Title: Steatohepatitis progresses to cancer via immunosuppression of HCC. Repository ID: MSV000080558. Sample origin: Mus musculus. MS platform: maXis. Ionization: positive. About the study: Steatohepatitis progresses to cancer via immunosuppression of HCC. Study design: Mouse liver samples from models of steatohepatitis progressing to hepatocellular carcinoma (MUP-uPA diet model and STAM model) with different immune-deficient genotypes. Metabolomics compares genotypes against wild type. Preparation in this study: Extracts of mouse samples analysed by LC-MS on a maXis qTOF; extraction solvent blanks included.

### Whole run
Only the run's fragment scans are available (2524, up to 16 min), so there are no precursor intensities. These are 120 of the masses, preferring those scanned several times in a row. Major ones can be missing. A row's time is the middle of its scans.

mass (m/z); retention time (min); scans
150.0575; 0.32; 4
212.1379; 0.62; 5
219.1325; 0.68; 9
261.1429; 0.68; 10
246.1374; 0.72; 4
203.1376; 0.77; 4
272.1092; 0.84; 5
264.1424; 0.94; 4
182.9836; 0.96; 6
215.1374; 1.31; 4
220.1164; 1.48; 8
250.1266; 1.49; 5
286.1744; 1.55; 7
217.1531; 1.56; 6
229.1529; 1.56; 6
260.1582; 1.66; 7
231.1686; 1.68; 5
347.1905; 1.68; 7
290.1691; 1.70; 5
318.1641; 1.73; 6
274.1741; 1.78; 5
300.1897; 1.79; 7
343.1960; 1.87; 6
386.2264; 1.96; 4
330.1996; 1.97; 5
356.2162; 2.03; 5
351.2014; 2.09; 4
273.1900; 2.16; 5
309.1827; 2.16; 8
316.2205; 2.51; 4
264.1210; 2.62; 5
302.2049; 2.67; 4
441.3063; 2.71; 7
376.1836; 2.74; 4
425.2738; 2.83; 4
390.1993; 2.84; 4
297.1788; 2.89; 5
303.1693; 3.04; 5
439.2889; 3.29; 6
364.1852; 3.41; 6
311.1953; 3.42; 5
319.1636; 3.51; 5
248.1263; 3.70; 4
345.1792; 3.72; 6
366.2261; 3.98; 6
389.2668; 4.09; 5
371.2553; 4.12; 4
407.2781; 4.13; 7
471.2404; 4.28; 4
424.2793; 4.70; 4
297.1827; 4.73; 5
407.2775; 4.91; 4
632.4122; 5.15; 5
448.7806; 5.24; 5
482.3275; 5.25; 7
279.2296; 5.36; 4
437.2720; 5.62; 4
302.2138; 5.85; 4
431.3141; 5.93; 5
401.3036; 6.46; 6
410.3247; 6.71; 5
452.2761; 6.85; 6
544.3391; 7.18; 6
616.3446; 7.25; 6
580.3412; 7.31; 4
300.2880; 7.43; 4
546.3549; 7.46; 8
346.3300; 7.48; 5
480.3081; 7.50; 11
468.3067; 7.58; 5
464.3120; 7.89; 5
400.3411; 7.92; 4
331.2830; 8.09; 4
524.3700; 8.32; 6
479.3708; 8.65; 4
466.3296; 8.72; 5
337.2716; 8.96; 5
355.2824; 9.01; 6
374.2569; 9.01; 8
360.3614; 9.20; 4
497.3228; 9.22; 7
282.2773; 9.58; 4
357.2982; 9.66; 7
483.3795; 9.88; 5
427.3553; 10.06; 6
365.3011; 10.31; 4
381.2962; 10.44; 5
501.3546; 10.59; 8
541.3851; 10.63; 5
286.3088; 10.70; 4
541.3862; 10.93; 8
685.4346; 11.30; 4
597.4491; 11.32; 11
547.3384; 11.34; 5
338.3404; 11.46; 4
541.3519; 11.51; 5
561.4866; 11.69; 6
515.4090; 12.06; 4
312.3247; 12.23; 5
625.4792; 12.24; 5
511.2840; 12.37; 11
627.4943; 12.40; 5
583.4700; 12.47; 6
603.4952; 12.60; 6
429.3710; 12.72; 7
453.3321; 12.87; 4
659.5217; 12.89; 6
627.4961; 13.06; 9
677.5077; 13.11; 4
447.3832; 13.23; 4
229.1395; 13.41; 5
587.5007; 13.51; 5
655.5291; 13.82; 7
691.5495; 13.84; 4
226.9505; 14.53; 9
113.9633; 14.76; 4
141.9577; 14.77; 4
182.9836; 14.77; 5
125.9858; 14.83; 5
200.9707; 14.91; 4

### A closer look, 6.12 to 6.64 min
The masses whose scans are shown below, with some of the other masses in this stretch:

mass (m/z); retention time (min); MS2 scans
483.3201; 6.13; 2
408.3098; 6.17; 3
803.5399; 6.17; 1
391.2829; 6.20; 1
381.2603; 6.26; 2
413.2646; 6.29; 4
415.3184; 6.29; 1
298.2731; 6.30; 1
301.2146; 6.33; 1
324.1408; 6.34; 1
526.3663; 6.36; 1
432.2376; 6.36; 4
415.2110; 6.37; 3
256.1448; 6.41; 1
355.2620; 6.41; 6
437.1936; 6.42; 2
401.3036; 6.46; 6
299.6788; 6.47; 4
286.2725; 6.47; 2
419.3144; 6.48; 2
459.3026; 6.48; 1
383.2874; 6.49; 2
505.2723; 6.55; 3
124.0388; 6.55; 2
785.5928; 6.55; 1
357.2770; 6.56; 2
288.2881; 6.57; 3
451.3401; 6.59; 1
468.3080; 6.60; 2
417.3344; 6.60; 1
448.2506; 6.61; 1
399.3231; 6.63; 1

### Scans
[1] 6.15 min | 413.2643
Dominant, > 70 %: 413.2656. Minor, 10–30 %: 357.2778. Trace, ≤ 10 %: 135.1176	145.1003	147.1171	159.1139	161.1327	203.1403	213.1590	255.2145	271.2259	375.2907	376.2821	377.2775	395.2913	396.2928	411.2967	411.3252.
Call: Fragments: 203.1403 C12H20NaO+, 161.1327 C12H17+, 147.1171 C11H15+, 145.1003 C11H13+. Ion C24H38NaO4+, likely [M+Na]+ of C24H38O4; structure open.

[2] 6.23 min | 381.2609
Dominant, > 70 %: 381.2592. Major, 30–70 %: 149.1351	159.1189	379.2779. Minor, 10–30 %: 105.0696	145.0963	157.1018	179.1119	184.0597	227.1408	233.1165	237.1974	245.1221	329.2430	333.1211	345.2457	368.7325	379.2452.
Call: Best ion formula, uncertain: C22H37O5+. A better scan would help confirm this. Much of the strong signal is not assigned to this ion.

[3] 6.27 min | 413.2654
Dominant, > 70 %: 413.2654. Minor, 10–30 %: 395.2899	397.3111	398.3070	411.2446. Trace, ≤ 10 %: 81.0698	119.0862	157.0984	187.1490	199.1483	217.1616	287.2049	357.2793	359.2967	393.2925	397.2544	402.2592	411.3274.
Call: Best ion formula, uncertain: C24H38NaO4+. A better scan would help confirm this.

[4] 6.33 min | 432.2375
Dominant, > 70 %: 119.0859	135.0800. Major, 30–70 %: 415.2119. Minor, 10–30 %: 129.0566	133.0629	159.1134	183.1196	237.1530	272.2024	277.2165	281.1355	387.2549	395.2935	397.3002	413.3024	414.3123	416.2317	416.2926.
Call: Precursor loses NH3 to 415.2119. Fragment formulas: 415.2119 C24H31O6+, 281.1355 C15H21O5+, 135.0800 C9H11O+, 119.0859 C9H11+. Best ion formula, uncertain: C24H34NO6+.

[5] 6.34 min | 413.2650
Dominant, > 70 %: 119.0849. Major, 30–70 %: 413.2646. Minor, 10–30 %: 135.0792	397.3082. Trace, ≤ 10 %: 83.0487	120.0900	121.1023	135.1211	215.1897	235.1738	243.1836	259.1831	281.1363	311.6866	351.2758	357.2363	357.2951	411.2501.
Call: Fragments: 357.2363 C21H34NaO3+, 135.0792 C9H11O+, 119.0849 C9H11+, 83.0487 C5H7O+. Best ion formula, uncertain: C24H38NaO4+.

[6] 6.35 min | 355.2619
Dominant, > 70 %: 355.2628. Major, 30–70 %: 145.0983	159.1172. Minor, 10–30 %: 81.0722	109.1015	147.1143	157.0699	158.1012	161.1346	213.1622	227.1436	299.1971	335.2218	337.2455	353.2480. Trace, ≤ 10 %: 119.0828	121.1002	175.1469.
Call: Assigned product ions: 213.1622 C16H21+, 159.1172 C12H15+. The ion is C24H35O2+.

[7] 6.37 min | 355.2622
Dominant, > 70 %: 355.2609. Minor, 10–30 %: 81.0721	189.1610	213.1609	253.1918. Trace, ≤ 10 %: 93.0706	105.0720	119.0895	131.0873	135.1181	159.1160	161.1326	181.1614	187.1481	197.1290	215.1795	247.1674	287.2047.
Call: Assigned product ions: 247.1674 C16H23O2+, 215.1795 C16H23+, 187.1481 C14H19+, 159.1160 C12H15+. Best ion formula, uncertain: C24H35O2+.

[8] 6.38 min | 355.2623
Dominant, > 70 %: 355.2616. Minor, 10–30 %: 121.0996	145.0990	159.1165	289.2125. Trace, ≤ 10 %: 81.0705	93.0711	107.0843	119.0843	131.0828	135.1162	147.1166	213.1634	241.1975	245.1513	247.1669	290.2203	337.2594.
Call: Assigned product ions: 159.1165 C12H15+, 121.0996 C9H13+. The ion is C24H35O2+.

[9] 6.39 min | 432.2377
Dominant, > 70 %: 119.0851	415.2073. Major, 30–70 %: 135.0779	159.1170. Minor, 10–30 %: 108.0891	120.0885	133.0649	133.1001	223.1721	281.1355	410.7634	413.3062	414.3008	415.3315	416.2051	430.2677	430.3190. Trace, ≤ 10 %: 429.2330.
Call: Fragment formulas: 416.2051 C24H26N5O2+, 159.1170 C12H15+, 119.0851 C9H11+. Best ion formula, uncertain: C25H30N5O2+.

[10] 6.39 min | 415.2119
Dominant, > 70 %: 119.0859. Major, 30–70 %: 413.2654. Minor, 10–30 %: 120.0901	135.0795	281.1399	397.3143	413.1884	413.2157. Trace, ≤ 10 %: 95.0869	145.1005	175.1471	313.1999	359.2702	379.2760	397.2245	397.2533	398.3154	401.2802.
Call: The ion is C24H31O6+. A better scan would help confirm this.

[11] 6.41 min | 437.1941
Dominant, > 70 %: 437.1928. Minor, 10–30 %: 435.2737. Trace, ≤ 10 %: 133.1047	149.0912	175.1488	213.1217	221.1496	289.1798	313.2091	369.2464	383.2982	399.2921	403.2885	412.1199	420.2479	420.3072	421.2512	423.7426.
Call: Best ion formula, uncertain: C24H30NaO6+. A better scan would help confirm this.

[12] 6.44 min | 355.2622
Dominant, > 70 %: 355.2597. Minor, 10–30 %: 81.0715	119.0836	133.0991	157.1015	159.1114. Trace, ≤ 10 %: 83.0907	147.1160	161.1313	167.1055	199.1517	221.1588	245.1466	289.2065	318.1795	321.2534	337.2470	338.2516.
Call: Assigned ions: 167.1055 C10H15O2+, 157.1015 C12H13+. Best ion formula, uncertain: C24H35O2+.

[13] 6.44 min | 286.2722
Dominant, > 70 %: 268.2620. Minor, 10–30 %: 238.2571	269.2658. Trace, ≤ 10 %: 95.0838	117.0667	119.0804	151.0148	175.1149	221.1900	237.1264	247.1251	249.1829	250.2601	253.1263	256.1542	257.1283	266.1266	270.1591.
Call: Precursor loses H2O to 268.2620. Ion C17H36NO2+, likely [M+H]+ of C17H35NO2; structure open. A better scan would help confirm this.

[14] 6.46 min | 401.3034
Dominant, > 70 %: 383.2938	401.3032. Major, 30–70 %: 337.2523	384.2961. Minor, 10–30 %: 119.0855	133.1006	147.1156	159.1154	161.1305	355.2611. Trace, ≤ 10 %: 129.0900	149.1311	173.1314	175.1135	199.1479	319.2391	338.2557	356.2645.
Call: Precursor loses H2O to 383.2938, C2H6O to 355.2611. Assigned ions: 383.2938 C26H39O2+, 355.2611 C24H35O2+, 337.2523 C24H33O+, 161.1305 C12H17+, 159.1154 C12H15+, 119.0855 C9H11+. Tentatively CCOC(=O)CCC(C)C1CCC2C3C(O)C(O)C4CC(O)CCC4(C)C3CCC12C or a related isomer (C26H44O5, [M+H-2H2O]+).
Candidates for C26H44O5 [M+H-2H2O]+, with the chance of each:
- 0.40 CCOC(=O)CCC(C)C1CCC2C3C(O)C(O)C4CC(O)CCC4(C)C3CCC12C
- 0.60 none of these

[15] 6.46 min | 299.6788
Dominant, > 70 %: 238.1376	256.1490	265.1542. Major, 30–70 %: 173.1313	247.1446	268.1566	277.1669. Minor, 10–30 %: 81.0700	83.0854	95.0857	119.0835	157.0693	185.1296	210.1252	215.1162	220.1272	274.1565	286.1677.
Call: Low-mass fragments fit 95.0857 C7H11+, 83.0854 C6H11+, 81.0700 C6H9+.

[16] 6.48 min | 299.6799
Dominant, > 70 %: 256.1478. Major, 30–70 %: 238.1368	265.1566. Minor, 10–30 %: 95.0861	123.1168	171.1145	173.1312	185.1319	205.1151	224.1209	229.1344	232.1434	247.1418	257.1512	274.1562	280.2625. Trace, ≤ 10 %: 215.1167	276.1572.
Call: Low-mass fragments fit 95.0861 C7H11+.

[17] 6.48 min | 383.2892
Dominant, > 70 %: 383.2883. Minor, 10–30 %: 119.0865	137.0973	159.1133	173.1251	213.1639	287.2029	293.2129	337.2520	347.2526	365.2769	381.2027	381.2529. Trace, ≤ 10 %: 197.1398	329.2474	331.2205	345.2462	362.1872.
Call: Precursor loses H2O to 365.2769. Best ion formula, uncertain: C21H39N2O4+.

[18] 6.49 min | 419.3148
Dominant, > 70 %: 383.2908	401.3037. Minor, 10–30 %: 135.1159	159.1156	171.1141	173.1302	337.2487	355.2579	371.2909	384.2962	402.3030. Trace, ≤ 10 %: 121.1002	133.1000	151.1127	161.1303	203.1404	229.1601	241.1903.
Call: Comes out with scan 14, and the two masses fit one molecule, C26H44O5, as [M+H-2H2O]+ there and [M+H-H2O]+ here. The ion is then C26H43O4+.
Candidates for C26H42O4 [M+H]+, with the chance of each:
- 0.17 CCC1C(=O)C2C3CCC(C(C)CCC(=O)O)C3(C)CCC2C2(C)CCC(O)CC12
- 0.06 CC=C1C(O)C2C(CCC3(C)C(C(C)CCC(=O)O)CCC23)C2(C)CCC(O)CC12
- 0.05 CC(=O)C1CC(O)CC2CCC3C4CCC(C(C)CCC(=O)O)C4(C)CCC3C21C
- 0.72 none of these

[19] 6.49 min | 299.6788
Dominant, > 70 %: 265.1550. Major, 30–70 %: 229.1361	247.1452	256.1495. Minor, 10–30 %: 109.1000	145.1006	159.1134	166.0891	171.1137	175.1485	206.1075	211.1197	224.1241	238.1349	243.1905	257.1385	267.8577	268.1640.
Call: No confident match or formula.

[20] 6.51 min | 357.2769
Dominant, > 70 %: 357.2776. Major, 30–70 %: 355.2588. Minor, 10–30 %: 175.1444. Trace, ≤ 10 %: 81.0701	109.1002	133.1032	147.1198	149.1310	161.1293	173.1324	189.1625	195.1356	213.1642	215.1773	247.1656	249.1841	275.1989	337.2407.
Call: Peaks explained: 215.1773 C16H23+, 189.1625 C14H21+, 149.1310 C11H17+. The ion is C24H37O2+.

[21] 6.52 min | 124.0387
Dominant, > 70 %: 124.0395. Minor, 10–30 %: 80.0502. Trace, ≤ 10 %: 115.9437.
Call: Likely nicotinic acid, O=C(O)c1cccnc1 (C6H5NO2, [M+H]+). A better scan would help confirm this.
Candidates for C6H5NO2 [M+H]+, with the chance of each:
- 0.72 nicotinic acid, O=C(O)c1cccnc1
- 0.06 Isonicotinic acid, O=C(O)c1ccncc1
- 0.22 none of these

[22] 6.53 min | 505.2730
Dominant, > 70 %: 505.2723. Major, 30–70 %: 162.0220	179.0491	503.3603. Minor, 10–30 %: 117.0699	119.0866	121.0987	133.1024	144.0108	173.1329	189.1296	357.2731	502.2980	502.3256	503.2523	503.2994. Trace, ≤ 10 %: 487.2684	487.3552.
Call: Low-mass fragments fit 173.1329 C13H17+, 117.0699 C9H9+.

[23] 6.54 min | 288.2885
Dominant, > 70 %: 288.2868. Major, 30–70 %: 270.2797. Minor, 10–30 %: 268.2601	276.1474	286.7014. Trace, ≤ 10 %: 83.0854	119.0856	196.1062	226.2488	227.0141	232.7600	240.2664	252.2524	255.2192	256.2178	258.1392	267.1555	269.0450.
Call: Fragment formulas: 270.2797 C17H36NO+, 240.2664 C16H34N+, 83.0854 C6H11+. The ion is C17H38NO2+.

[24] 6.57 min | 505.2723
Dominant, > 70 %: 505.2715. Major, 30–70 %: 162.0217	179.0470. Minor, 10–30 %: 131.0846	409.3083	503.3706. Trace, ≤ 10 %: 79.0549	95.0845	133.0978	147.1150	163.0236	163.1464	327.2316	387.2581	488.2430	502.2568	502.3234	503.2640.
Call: Precursor loses NH3 to 488.2430. Low-mass fragments fit 131.0846 C10H11+, 95.0845 C7H11+, 79.0549 C6H7+.

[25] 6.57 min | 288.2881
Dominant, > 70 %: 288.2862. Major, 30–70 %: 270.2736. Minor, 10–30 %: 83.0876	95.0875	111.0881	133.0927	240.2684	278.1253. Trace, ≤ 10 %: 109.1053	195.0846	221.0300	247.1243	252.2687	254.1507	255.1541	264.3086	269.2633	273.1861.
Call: Fragment formulas: 252.2687 C17H34N+, 240.2684 C16H34N+. Best ion formula, uncertain: C17H38NO2+.

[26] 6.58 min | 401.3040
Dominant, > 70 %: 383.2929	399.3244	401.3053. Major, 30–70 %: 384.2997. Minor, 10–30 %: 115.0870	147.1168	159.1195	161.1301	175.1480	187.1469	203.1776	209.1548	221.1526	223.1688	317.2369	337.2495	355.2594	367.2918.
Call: Precursor loses H2O to 383.2929. Peaks explained: 383.2929 C26H39O2+, 337.2495 C24H33O+. The ion is C26H41O3+.
Candidates, with the chance of each:
- 0.14 CC=C1C(O)C2C(CCC3(C)C(C(C)CCC(=O)O)CCC23)C2(C)CCC(O)CC12 as [M+H-H2O]+
- 0.11 COC(=O)C=CCC(C)C1CCC2C3CC=C4CC(O)CCC4(C)C3CCC12C as [M+H]+
- 0.03 CC(=CCCCC(=O)O)C1CCC2C3CC=C4CC(O)CCC4(C)C3CCC12C as [M+H]+
- 0.72 none of these

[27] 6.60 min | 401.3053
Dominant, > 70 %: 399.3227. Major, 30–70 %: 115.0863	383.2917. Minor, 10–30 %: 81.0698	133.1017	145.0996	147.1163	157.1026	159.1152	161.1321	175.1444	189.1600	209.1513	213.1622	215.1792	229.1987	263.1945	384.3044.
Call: Fragments: 383.2917 C26H39O2+, 215.1792 C16H23+, 161.1321 C12H17+. Best ion formula, uncertain: C26H41O3+.

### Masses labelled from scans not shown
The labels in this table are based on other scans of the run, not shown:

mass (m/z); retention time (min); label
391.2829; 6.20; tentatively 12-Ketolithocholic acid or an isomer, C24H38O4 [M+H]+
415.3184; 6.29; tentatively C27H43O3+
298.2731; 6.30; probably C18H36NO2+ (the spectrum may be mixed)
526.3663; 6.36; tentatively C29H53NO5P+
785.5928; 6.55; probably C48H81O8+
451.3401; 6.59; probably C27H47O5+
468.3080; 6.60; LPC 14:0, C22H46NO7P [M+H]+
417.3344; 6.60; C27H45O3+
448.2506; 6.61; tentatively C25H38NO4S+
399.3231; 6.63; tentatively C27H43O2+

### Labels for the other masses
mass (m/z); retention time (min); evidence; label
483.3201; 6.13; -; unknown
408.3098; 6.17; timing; probably [M+NH4]+ of the molecule that gives 391.2829 (tentatively 12-Ketolithocholic acid or an isomer)
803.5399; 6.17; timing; probably [2M+Na]+ of the molecule that gives 391.2829 (tentatively 12-Ketolithocholic acid or an isomer)
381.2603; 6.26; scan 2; tentatively C22H37O5+ (the spectrum may be mixed)
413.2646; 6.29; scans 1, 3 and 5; probably C24H38O4 [M+Na]+
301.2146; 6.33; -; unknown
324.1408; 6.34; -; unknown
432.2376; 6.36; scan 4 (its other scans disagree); tentatively C24H34NO6+
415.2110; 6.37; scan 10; probably C24H31O6+
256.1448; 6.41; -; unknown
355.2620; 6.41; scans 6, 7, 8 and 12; probably C24H35O2+
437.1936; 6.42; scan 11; tentatively C24H30NaO6+
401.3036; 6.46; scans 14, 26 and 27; tentatively CCOC(=O)CCC(C)C1CCC2C3C(O)C(O)C4CC(O)CCC4(C)C3CCC12C or an isomer, C26H44O5 [M+H-2H2O]+
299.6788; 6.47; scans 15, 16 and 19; unknown
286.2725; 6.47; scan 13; probably C17H35NO2 [M+H]+
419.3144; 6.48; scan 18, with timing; probably [M+H-H2O]+ of the molecule that gives 401.3036 (C26H44O5)
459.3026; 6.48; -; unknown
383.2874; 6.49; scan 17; tentatively C21H39N2O4+
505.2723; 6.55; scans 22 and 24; unknown
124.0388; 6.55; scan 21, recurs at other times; likely nicotinic acid, C6H5NO2 [M+H]+ (perhaps background, or a peak's tail)
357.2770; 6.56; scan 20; probably C24H37O2+
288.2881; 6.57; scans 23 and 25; probably C17H38NO2+

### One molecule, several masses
- At 6.20 min, 3 masses probably come from one molecule, tentatively 12-Ketolithocholic acid or an isomer (C24H38O4): 391.2829 [M+H]+, 408.3098 [M+NH4]+ and 803.5399 [2M+Na]+.
- At 6.46 min, 2 masses probably come from one molecule, tentatively CCOC(=O)CCC(C)C1CCC2C3C(O)C(O)C4CC(O)CCC4(C)C3CCC12C or an isomer (C26H44O5): 401.3036 [M+H-2H2O]+ and 419.3144 [M+H-H2O]+.